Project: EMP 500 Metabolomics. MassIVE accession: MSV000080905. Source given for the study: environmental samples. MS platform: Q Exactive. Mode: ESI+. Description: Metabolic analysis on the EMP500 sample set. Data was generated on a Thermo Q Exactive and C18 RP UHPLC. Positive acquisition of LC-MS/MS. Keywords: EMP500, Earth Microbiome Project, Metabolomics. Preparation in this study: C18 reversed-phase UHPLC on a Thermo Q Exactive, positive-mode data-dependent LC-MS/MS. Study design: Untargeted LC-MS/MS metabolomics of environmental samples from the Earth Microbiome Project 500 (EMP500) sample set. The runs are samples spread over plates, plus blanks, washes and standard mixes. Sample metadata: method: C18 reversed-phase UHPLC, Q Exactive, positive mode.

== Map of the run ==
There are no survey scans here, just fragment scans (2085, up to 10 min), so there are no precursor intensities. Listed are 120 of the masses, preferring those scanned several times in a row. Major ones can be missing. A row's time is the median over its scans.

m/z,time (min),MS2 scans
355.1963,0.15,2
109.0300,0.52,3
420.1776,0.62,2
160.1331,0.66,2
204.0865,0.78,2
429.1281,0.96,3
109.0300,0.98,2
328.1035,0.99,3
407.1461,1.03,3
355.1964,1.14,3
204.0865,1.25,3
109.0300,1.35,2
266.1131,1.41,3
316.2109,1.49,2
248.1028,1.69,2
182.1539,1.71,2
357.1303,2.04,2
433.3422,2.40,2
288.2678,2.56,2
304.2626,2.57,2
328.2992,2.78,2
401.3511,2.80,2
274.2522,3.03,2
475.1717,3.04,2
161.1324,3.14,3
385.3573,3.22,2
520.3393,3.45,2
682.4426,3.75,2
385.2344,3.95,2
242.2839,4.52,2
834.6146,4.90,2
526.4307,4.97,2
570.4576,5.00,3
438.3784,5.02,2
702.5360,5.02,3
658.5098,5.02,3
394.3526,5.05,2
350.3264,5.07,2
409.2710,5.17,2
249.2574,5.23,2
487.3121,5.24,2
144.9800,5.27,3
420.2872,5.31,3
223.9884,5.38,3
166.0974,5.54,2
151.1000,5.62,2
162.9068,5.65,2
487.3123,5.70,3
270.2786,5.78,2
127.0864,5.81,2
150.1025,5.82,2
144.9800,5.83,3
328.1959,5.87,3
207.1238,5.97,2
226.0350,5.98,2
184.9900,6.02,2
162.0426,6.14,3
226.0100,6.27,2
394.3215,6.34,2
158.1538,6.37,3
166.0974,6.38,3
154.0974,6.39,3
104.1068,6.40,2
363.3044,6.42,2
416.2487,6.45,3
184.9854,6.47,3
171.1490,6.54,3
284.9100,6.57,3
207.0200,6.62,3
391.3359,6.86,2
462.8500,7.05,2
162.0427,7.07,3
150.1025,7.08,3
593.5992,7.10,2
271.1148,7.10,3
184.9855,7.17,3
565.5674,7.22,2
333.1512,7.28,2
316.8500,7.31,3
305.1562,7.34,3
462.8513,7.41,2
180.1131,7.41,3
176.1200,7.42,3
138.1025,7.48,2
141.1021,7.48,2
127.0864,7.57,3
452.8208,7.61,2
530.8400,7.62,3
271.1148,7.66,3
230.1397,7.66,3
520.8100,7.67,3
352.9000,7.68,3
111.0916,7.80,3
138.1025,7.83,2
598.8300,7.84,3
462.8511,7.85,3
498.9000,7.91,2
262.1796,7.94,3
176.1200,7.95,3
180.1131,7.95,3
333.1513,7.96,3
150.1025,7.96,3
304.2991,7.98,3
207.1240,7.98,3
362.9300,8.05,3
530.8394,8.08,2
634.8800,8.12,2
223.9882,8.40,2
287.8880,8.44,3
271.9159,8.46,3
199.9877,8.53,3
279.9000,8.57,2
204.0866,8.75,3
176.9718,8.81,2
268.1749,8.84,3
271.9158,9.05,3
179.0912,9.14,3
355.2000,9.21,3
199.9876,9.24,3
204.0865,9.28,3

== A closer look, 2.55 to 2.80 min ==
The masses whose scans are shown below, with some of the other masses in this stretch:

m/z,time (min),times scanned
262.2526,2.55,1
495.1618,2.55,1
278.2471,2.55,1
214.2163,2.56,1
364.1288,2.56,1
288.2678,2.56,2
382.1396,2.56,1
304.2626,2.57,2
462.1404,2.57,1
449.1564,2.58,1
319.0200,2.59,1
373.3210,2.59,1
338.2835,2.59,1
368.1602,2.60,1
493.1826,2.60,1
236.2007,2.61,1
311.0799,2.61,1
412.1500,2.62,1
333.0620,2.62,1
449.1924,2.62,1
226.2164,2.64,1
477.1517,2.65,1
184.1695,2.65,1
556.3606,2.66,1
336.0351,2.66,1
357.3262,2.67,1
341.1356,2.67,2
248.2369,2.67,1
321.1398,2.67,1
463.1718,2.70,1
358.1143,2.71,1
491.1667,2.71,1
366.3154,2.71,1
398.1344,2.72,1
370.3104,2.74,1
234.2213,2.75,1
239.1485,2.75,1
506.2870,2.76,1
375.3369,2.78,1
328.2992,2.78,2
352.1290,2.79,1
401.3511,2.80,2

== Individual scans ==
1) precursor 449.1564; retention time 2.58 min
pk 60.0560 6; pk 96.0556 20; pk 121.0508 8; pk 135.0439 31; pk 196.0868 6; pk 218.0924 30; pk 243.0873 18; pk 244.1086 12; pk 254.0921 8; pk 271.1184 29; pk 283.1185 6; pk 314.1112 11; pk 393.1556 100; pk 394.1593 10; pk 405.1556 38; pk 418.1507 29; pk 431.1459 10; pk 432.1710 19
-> C22H21N6O5+; most likely C22H20N6O5 as [M+H]+. No structure assigned. A better scan would help confirm this.
Fragment ions:
  m/z 431.1459 C22H19N6O4+ loss of H2O
  m/z 393.1556 C21H21N4O4+ loss of CN2O
  m/z 314.1112 C14H14N6O3+•
  m/z 283.1185 C15H15N4O2+ loss of C7H6N2O3
  m/z 271.1184 C14H15N4O2+ loss of C8H6N2O3
  m/z 254.0921 C14H12N3O2+ loss of C8H9N3O3
  m/z 244.1086 C13H14N3O2+
  m/z 243.0873 C12H11N4O2+
  m/z 218.0924 C11H12N3O2+
  m/z 196.0868 C12H10N3+
  m/z 135.0439 C8H7O2+
  m/z 121.0508 C5H5N4+
  m/z 96.0556 C4H6N3+

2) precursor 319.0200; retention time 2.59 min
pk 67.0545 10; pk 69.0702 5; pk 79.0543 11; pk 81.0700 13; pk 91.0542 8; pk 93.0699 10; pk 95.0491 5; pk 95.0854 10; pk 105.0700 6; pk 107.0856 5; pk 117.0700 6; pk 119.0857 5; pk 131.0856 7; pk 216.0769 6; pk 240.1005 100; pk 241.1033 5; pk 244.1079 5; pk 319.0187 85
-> By mass alone: 117.0700 C9H9+, 105.0700 C8H9+, 95.0854 C7H11+, 93.0699 C7H9+, 91.0542 C7H7+, 81.0700 C6H9+, 79.0543 C6H7+, 69.0702 C5H9+, 67.0545 C5H7+. Formula: undetermined. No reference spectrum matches.

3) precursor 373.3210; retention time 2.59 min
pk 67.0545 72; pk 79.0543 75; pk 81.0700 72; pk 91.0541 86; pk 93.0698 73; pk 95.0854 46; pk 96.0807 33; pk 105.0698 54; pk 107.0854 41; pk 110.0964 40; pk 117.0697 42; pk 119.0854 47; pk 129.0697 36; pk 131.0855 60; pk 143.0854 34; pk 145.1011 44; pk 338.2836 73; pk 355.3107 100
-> Ion formula C24H41N2O+; adduct and structure open.
Fragment ions:
  m/z 355.3107 C24H39N2+ loss of H2O
  m/z 338.2836 C24H36N+ loss of H2O + NH3
  m/z 145.1011 C11H13+
  m/z 143.0854 C11H11+
  m/z 131.0855 C10H11+
  m/z 129.0697 C10H9+
  m/z 119.0854 C9H11+
  m/z 117.0697 C9H9+
  m/z 110.0964 C7H12N+
  m/z 107.0854 C8H11+
  m/z 105.0698 C8H9+
  m/z 96.0807 C6H10N+
  m/z 95.0854 C7H11+
  m/z 93.0698 C7H9+
  m/z 91.0541 C7H7+
  m/z 81.0700 C6H9+
  m/z 79.0543 C6H7+
  m/z 67.0545 C5H7+

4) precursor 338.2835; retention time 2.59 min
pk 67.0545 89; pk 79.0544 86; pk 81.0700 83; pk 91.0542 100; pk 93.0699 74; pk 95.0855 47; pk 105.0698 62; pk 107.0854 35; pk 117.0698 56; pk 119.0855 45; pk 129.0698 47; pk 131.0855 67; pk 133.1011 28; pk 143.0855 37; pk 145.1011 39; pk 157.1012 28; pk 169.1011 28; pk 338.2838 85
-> Tentative formulas, best first: C24H36N+, score 0.87. If C24H36N+: fragment formulas: 169.1011 C13H13+, 157.1012 C12H13+, 145.1011 C11H13+, 143.0855 C11H11+, 133.1011 C10H13+, 131.0855 C10H11+, 129.0698 C10H9+, 119.0855 C9H11+, 117.0698 C9H9+, 107.0854 C8H11+, 105.0698 C8H9+, 95.0855 C7H11+, 93.0699 C7H9+, 91.0542 C7H7+, 81.0700 C6H9+, 79.0544 C6H7+, 67.0545 C5H7+. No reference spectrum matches.

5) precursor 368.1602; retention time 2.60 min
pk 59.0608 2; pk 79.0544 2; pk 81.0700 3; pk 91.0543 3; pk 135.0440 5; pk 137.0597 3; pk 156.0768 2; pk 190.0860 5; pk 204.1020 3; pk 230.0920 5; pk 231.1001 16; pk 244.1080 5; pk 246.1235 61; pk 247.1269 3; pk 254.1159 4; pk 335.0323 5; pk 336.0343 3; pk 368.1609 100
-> C20H22N3O4+; most likely C20H21N3O4 as [M+H]+. No structure assigned. Class: Benzodioxoles.
Fragment ions:
  m/z 368.1609 C20H22N3O4+ (precursor)
  m/z 246.1235 C13H16N3O2+ loss of C7H6O2
  m/z 244.1080 C13H14N3O2+ loss of C7H8O2
  m/z 231.1001 C12H13N3O2+•
  m/z 230.0920 C12H12N3O2+ loss of C8H10O2
  m/z 204.1020 C12H14NO2+ loss of C8H8N2O2
  m/z 190.0860 C11H12NO2+ loss of C9H10N2O2
  m/z 156.0768 C6H10N3O2+
  m/z 137.0597 C8H9O2+
  m/z 135.0440 C8H7O2+
  m/z 91.0543 C7H7+
  m/z 81.0700 C6H9+

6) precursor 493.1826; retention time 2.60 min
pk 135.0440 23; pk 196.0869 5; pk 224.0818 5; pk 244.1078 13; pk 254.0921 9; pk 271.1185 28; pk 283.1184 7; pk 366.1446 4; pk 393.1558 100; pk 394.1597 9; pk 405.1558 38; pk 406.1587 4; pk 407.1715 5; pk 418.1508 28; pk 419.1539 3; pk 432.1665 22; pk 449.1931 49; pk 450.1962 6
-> Neutral losses: CO2 to 449.1931, C2H5NO2 to 418.1508. Formula: undetermined. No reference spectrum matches.

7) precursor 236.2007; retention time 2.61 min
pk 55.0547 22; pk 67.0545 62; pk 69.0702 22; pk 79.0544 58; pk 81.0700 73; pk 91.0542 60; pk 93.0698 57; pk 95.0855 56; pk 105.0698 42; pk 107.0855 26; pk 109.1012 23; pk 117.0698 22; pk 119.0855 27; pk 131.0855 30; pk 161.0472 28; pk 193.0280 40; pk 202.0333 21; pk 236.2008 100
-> Ion formula C15H26NO+; adduct and structure open.
Fragment ions:
  m/z 236.2008 C15H26NO+ (precursor)
  m/z 119.0855 C9H11+ loss of C6H15NO
  m/z 117.0698 C9H9+
  m/z 109.1012 C8H13+ loss of C7H13NO
  m/z 107.0855 C8H11+ loss of C7H15NO
  m/z 105.0698 C8H9+ loss of C7H17NO
  m/z 95.0855 C7H11+ loss of C8H15NO
  m/z 93.0698 C7H9+ loss of C8H17NO
  m/z 91.0542 C7H7+ loss of C8H19NO
  m/z 81.0700 C6H9+ loss of C9H17NO
  m/z 79.0544 C6H7+ loss of C9H19NO
  m/z 69.0702 C5H9+ loss of C10H17NO
  m/z 67.0545 C5H7+ loss of C10H19NO
  m/z 55.0547 C4H7+ loss of C11H19NO

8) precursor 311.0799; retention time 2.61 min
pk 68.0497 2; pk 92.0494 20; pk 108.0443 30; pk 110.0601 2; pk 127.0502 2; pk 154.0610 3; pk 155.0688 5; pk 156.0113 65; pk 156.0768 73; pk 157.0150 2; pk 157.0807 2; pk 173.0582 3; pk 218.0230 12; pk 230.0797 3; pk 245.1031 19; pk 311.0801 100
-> Level 2: Sulfadimethoxine | C12H14N4O4S | [M+H]+ | COc1cc(NS(=O)(=O)c2ccc(N)cc2)nc(OC)n1 Ambiguous: Sulfadoxine (COc1ncnc(NS(=O)(=O)c2ccc(N)cc2)c1OC) fits too. Compound class: Benzene and substituted derivatives.
Fragment ions:
  m/z 311.0801 C12H15N4O4S+ (precursor)
  m/z 245.1031 C12H13N4O2+ loss of H2O2S
  m/z 218.0230 C6H8N3O4S+ loss of C6H7N
  m/z 156.0768 C6H10N3O2+ loss of C6H5NO2S
  m/z 156.0113 C6H6NO2S+ loss of C6H9N3O2
  m/z 154.0610 C6H8N3O2+ loss of C6H7NO2S
  m/z 127.0502 C5H7N2O2+ loss of C7H8N2O2S
  m/z 110.0601 C6H8NO+
  m/z 108.0443 C6H6NO+
  m/z 92.0494 C6H6N+

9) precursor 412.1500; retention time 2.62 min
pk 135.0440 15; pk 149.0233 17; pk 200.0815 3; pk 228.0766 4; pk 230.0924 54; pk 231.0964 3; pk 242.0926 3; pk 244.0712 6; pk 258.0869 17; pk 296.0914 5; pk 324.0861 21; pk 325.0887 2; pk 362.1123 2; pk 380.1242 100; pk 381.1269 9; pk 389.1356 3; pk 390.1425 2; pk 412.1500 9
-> Neutral losses: CH4O to 380.1242. Tentative formulas, best first: C21H22N3O6+, score 0.53. Top candidate: [M+H]+ of C21H21N3O6. If C21H22N3O6+: assigned ions: 380.1242 C20H18N3O5+, 324.0861 C18H14NO5+, 296.0914 C17H14NO4+, 258.0869 C13H12N3O3+, 244.0712 C12H10N3O3+, 230.0924 C12H12N3O2+, 228.0766 C12H10N3O2+, 149.0233 C8H5O3+, 135.0440 C8H7O2+. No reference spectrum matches.

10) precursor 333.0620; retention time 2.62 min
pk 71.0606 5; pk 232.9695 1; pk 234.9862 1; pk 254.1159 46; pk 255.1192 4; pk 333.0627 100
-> Appears at about the same time as scan 8, and the two masses fit one molecule, C12H14N4O4S, as [M+H]+ there and [M+Na]+ here. That would make the ion C12H14N4NaO4S+.

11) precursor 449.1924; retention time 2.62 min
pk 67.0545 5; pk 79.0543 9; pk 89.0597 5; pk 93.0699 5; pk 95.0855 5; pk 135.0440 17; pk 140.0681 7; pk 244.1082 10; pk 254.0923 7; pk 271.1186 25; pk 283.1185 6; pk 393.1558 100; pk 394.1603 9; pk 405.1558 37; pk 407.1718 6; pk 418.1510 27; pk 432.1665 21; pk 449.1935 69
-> C23H25N6O4+; most likely C23H24N6O4 as [M+H]+. No structure assigned.
Fragment ions:
  m/z 449.1935 C23H25N6O4+ (precursor)
  m/z 432.1665 C23H22N5O4+ loss of NH3
  m/z 418.1510 C22H20N5O4+ loss of CH5N
  m/z 407.1718 C22H23N4O4+ loss of CH2N2
  m/z 405.1558 C22H21N4O4+ loss of CH4N2
  m/z 393.1558 C21H21N4O4+ loss of C2H4N2
  m/z 283.1185 C15H15N4O2+ loss of C8H10N2O2
  m/z 271.1186 C14H15N4O2+ loss of C9H10N2O2
  m/z 254.0923 C14H12N3O2+ loss of C9H13N3O2
  m/z 244.1082 C13H14N3O2+
  m/z 135.0440 C8H7O2+
  m/z 95.0855 C7H11+
  m/z 93.0699 C7H9+
  m/z 79.0543 C6H7+
  m/z 67.0545 C5H7+

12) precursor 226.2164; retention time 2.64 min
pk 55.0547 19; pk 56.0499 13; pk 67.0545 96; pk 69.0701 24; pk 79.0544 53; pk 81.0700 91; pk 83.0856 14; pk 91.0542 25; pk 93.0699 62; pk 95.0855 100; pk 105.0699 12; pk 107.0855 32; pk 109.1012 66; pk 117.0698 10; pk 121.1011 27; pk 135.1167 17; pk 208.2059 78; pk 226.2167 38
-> C14H28NO+; most likely C14H27NO as [M+H]+. No structure assigned.
Fragment ions:
  m/z 226.2167 C14H28NO+ (precursor)
  m/z 208.2059 C14H26N+ loss of H2O
  m/z 121.1011 C9H13+
  m/z 109.1012 C8H13+ loss of C6H15NO
  m/z 107.0855 C8H11+
  m/z 105.0699 C8H9+
  m/z 95.0855 C7H11+ loss of C7H17NO
  m/z 93.0699 C7H9+
  m/z 91.0542 C7H7+
  m/z 83.0856 C6H11+ loss of C8H17NO
  m/z 81.0700 C6H9+ loss of C8H19NO
  m/z 79.0544 C6H7+
  m/z 69.0701 C5H9+ loss of C9H19NO
  m/z 67.0545 C5H7+ loss of C9H21NO
  m/z 56.0499 C3H6N+ loss of C11H22O
  m/z 55.0547 C4H7+ loss of C10H21NO

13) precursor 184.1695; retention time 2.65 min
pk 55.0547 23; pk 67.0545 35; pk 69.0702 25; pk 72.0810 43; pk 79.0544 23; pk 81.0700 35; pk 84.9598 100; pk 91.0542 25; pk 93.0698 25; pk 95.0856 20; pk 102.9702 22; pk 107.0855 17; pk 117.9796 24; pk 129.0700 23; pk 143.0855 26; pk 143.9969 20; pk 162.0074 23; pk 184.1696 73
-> Best ion formula, uncertain: C11H22NO+.

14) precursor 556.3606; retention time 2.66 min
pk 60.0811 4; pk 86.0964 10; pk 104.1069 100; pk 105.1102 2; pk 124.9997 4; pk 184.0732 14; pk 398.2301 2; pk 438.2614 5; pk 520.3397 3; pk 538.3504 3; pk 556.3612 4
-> A weak lead: LPC 18:0;O2, C26H54NO9P, [M+H]+.
Fragment ions:
  m/z 556.3612 C26H55NO9P+ (precursor)
  m/z 438.2614 C20H41NO7P+ loss of C6H14O2
  m/z 184.0732 C5H15NO4P+
  m/z 104.1069 C5H14NO+
  m/z 86.0964 C5H12N+

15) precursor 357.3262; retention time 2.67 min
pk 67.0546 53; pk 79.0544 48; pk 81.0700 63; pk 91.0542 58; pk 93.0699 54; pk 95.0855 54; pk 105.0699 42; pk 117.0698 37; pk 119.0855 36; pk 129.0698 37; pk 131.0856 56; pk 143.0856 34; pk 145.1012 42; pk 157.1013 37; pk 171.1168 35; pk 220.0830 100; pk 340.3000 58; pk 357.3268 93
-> C24H41N2+; most likely C24H40N2 as [M+H]+. No structure assigned.
Fragment ions:
  m/z 357.3268 C24H41N2+ (precursor)
  m/z 340.3000 C24H38N+ loss of NH3
  m/z 171.1168 C13H15+ loss of C11H26N2
  m/z 157.1013 C12H13+
  m/z 145.1012 C11H13+
  m/z 143.0856 C11H11+
  m/z 131.0856 C10H11+
  m/z 129.0698 C10H9+
  m/z 119.0855 C9H11+
  m/z 117.0698 C9H9+
  m/z 105.0699 C8H9+
  m/z 95.0855 C7H11+
  m/z 93.0699 C7H9+
  m/z 91.0542 C7H7+
  m/z 81.0700 C6H9+
  m/z 79.0544 C6H7+
  m/z 67.0546 C5H7+

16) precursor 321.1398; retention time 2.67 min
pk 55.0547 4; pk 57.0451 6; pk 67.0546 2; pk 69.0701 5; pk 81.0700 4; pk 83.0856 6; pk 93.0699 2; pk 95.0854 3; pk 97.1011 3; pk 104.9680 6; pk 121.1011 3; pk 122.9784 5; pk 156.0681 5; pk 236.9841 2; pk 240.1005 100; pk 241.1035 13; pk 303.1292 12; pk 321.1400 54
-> Neutral losses: H2O to 303.1292. By mass alone: 83.0856 C6H11+, 57.0451 C2H5N2+. Formula: undetermined. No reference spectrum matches.

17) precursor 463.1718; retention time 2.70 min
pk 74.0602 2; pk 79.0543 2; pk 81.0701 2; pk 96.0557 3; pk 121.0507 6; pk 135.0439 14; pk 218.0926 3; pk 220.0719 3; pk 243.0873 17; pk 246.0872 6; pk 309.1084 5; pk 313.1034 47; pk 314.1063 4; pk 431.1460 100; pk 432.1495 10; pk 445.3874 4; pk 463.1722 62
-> Neutral losses: CH4O to 431.1460. Formula: undetermined. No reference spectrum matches.

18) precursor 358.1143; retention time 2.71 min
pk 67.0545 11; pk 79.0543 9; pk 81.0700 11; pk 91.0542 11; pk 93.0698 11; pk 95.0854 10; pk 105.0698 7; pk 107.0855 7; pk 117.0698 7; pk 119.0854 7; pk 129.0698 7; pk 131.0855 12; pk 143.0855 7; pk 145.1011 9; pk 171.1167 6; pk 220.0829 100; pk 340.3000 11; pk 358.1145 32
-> By mass alone: 171.1167 C13H15+, 145.1011 C11H13+, 143.0855 C11H11+, 131.0855 C10H11+, 129.0698 C10H9+, 119.0854 C9H11+, 117.0698 C9H9+, 107.0855 C8H11+, 105.0698 C8H9+, 95.0854 C7H11+, 93.0698 C7H9+, 91.0542 C7H7+, 81.0700 C6H9+, 79.0543 C6H7+, 67.0545 C5H7+. Formula: undetermined. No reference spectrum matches.

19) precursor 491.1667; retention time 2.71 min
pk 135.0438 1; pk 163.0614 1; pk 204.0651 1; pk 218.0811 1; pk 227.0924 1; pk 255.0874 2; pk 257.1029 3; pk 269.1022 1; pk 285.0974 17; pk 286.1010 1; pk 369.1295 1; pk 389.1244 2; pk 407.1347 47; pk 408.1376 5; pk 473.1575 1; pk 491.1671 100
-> Formula: undetermined. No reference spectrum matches.

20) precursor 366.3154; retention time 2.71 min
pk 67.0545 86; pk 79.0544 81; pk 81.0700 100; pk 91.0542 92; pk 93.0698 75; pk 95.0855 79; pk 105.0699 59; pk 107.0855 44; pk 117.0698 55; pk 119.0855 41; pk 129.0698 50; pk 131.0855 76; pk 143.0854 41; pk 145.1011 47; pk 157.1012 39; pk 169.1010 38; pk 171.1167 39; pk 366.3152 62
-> Tentative formulas, best first: C26H40N+, score 0.87. If C26H40N+: fragments: 171.1167 C13H15+, 169.1010 C13H13+, 157.1012 C12H13+, 145.1011 C11H13+, 143.0854 C11H11+, 131.0855 C10H11+, 129.0698 C10H9+, 119.0855 C9H11+, 117.0698 C9H9+, 107.0855 C8H11+, 105.0699 C8H9+, 95.0855 C7H11+, 93.0698 C7H9+, 91.0542 C7H7+, 81.0700 C6H9+, 79.0544 C6H7+, 67.0545 C5H7+. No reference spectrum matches.

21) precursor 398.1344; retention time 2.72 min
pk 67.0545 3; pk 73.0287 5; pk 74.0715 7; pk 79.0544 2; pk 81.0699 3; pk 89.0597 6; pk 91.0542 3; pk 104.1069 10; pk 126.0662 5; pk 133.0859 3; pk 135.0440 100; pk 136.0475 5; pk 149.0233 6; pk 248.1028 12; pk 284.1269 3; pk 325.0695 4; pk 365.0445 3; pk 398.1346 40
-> Tentative formulas, best first: C20H20N3O6+, score 0.57. Top candidate: [M+H]+ of C20H19N3O6. If C20H20N3O6+: assigned ions: 325.0695 C18H13O6+, 248.1028 C12H14N3O3+, 149.0233 C8H5O3+, 135.0440 C8H7O2+, 126.0662 C5H8N3O+, 89.0597 C4H9O2+, 73.0287 C3H5O2+. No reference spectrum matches.

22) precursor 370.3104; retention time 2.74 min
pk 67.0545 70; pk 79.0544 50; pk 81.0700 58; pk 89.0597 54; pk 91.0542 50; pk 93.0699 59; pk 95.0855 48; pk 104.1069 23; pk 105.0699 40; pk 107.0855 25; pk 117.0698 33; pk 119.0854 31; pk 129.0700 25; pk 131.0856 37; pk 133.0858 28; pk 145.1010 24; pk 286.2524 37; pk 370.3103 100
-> Best ion formula, uncertain: C25H40NO+.
Fragment ions:
  m/z 370.3103 C25H40NO+ (precursor)
  m/z 286.2524 C20H32N+ loss of C5H8O
  m/z 145.1010 C11H13+
  m/z 131.0856 C10H11+
  m/z 129.0700 C10H9+
  m/z 119.0854 C9H11+
  m/z 117.0698 C9H9+
  m/z 107.0855 C8H11+
  m/z 105.0699 C8H9+
  m/z 104.1069 C5H14NO+
  m/z 95.0855 C7H11+
  m/z 93.0699 C7H9+
  m/z 91.0542 C7H7+
  m/z 81.0700 C6H9+
  m/z 79.0544 C6H7+
  m/z 67.0545 C5H7+

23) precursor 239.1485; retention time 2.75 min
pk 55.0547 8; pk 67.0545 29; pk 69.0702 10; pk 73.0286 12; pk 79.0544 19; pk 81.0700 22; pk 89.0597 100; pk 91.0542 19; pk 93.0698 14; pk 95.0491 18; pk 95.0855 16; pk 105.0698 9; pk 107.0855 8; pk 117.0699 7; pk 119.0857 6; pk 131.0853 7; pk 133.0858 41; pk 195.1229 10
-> [M+H]+ of C10H22O6, probably pentaethylene glycol, OCCOCCOCCOCCOCCO.
Fragment ions:
  m/z 195.1229 C8H19O5+ loss of C2H4O
  m/z 133.0858 C6H13O3+ (*CCOCCOCCO)
  m/z 131.0853 C10H11+
  m/z 119.0857 C9H11+
  m/z 117.0699 C9H9+
  m/z 107.0855 C8H11+
  m/z 105.0698 C8H9+
  m/z 95.0855 C7H11+
  m/z 95.0491 C6H7O+
  m/z 93.0698 C7H9+
  m/z 91.0542 C7H7+
  m/z 89.0597 C4H9O2+ (*CCOCCO)
  m/z 81.0700 C6H9+
  m/z 79.0544 C6H7+
  m/z 73.0286 C3H5O2+
  m/z 69.0702 C5H9+
  m/z 67.0545 C5H7+
  m/z 55.0547 C4H7+
Structure candidates for C10H22O6 [M+H]+, most likely first:
  pentaethylene glycol, OCCOCCOCCOCCOCCO: 76%
  not listed: 24%

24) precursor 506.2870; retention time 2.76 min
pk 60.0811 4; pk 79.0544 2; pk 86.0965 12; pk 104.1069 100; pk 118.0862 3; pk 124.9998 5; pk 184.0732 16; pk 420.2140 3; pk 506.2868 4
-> A weak lead: PC 16:1;O, C24H46NO9P, [M+H-H2O]+.
Fragment ions:
  m/z 506.2868 C24H45NO8P+ (precursor)
  m/z 184.0732 C5H15NO4P+
  m/z 124.9998 C2H6O4P+
  m/z 104.1069 C5H14NO+
  m/z 86.0965 C5H12N+

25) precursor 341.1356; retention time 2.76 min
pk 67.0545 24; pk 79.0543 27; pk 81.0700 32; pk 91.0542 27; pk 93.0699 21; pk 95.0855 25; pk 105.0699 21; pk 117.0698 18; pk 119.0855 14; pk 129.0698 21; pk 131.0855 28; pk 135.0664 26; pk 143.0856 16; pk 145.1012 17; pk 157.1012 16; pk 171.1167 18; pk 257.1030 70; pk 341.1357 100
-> Best ion formula, uncertain: C16H17N6O3+. A better scan would help confirm this.
Fragment ions:
  m/z 341.1357 C16H17N6O3+ (precursor)
  m/z 257.1030 C13H13N4O2+ loss of C3H4N2O
  m/z 157.1012 C12H13+ loss of C4H4N6O3
  m/z 145.1012 C11H13+ loss of C5H4N6O3
  m/z 143.0856 C11H11+ loss of C5H6N6O3
  m/z 135.0664 C6H7N4+
  m/z 131.0855 C10H11+
  m/z 129.0698 C10H9+
  m/z 119.0855 C9H11+
  m/z 117.0698 C9H9+
  m/z 105.0699 C8H9+
  m/z 95.0855 C7H11+
  m/z 93.0699 C7H9+
  m/z 91.0542 C7H7+
  m/z 81.0700 C6H9+
  m/z 79.0543 C6H7+
  m/z 67.0545 C5H7+
Structure candidates for C16H16N6O3 [M+H]+, most likely first:
  clathridimine, CN1C(=N)NC(=Nc2nc(Cc3ccc4c(c3)OCO4)cn2C)C1=O: 16%
  Cc1noc(CNc2ncc(Cc3ccc4c(c3)OCO4)c(N)n2)n1 (in silico): 3%
  not listed: 81%

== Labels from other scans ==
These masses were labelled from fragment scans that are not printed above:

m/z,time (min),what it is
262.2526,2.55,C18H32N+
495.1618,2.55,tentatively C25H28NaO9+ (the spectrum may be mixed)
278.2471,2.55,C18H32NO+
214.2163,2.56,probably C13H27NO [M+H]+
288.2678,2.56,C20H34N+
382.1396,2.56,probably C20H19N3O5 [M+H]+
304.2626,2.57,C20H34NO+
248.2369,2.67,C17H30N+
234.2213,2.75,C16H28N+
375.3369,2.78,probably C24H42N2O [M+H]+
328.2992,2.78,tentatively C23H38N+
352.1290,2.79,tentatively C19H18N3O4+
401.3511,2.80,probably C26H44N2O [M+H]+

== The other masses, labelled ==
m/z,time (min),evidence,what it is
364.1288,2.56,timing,probably [M+H-H2O]+ of the molecule that gives 382.1396 (C20H19N3O5)
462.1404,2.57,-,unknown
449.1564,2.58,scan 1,probably C22H20N6O5 [M+H]+
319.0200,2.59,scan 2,unknown
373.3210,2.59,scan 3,C24H41N2O+
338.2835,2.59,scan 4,unknown
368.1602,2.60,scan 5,probably C20H21N3O4 [M+H]+
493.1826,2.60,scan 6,unknown
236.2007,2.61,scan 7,C15H26NO+
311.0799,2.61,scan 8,"putatively Sulfadimethoxine or an isomer, C12H14N4O4S [M+H]+, often an added standard"
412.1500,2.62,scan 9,unknown
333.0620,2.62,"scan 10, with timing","probably [M+Na]+ of the molecule that gives 311.0799 (putatively Sulfadimethoxine or an isomer), often an added standard"
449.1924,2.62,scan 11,probably C23H24N6O4 [M+H]+
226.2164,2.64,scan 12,probably C14H27NO [M+H]+
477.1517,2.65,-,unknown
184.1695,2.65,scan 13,tentatively C11H22NO+
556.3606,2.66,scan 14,"tentatively LPC 18:0;O2, C26H54NO9P [M+H]+"
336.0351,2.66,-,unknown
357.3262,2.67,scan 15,probably C24H40N2 [M+H]+
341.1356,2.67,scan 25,tentatively C16H17N6O3+
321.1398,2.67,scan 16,unknown
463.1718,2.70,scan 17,unknown
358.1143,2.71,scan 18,unknown
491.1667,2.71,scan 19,unknown
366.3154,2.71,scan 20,unknown
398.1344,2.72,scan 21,unknown
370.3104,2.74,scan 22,tentatively C25H40NO+
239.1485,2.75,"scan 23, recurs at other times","likely pentaethylene glycol, C10H22O6 [M+H]+, usually a lab contaminant (perhaps background, or a peak's tail)"
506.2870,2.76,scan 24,"tentatively PC 16:1;O, C24H46NO9P [M+H-H2O]+"

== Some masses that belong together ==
- At 2.56 min, 2 masses probably come from one molecule, C20H19N3O5: 382.1396 [M+H]+ and 364.1288 [M+H-H2O]+.
- At 2.61 min, 2 masses probably come from one molecule, putatively Sulfadimethoxine or an isomer (C12H14N4O4S), often an added standard: 311.0799 [M+H]+ and 333.0620 [M+Na]+.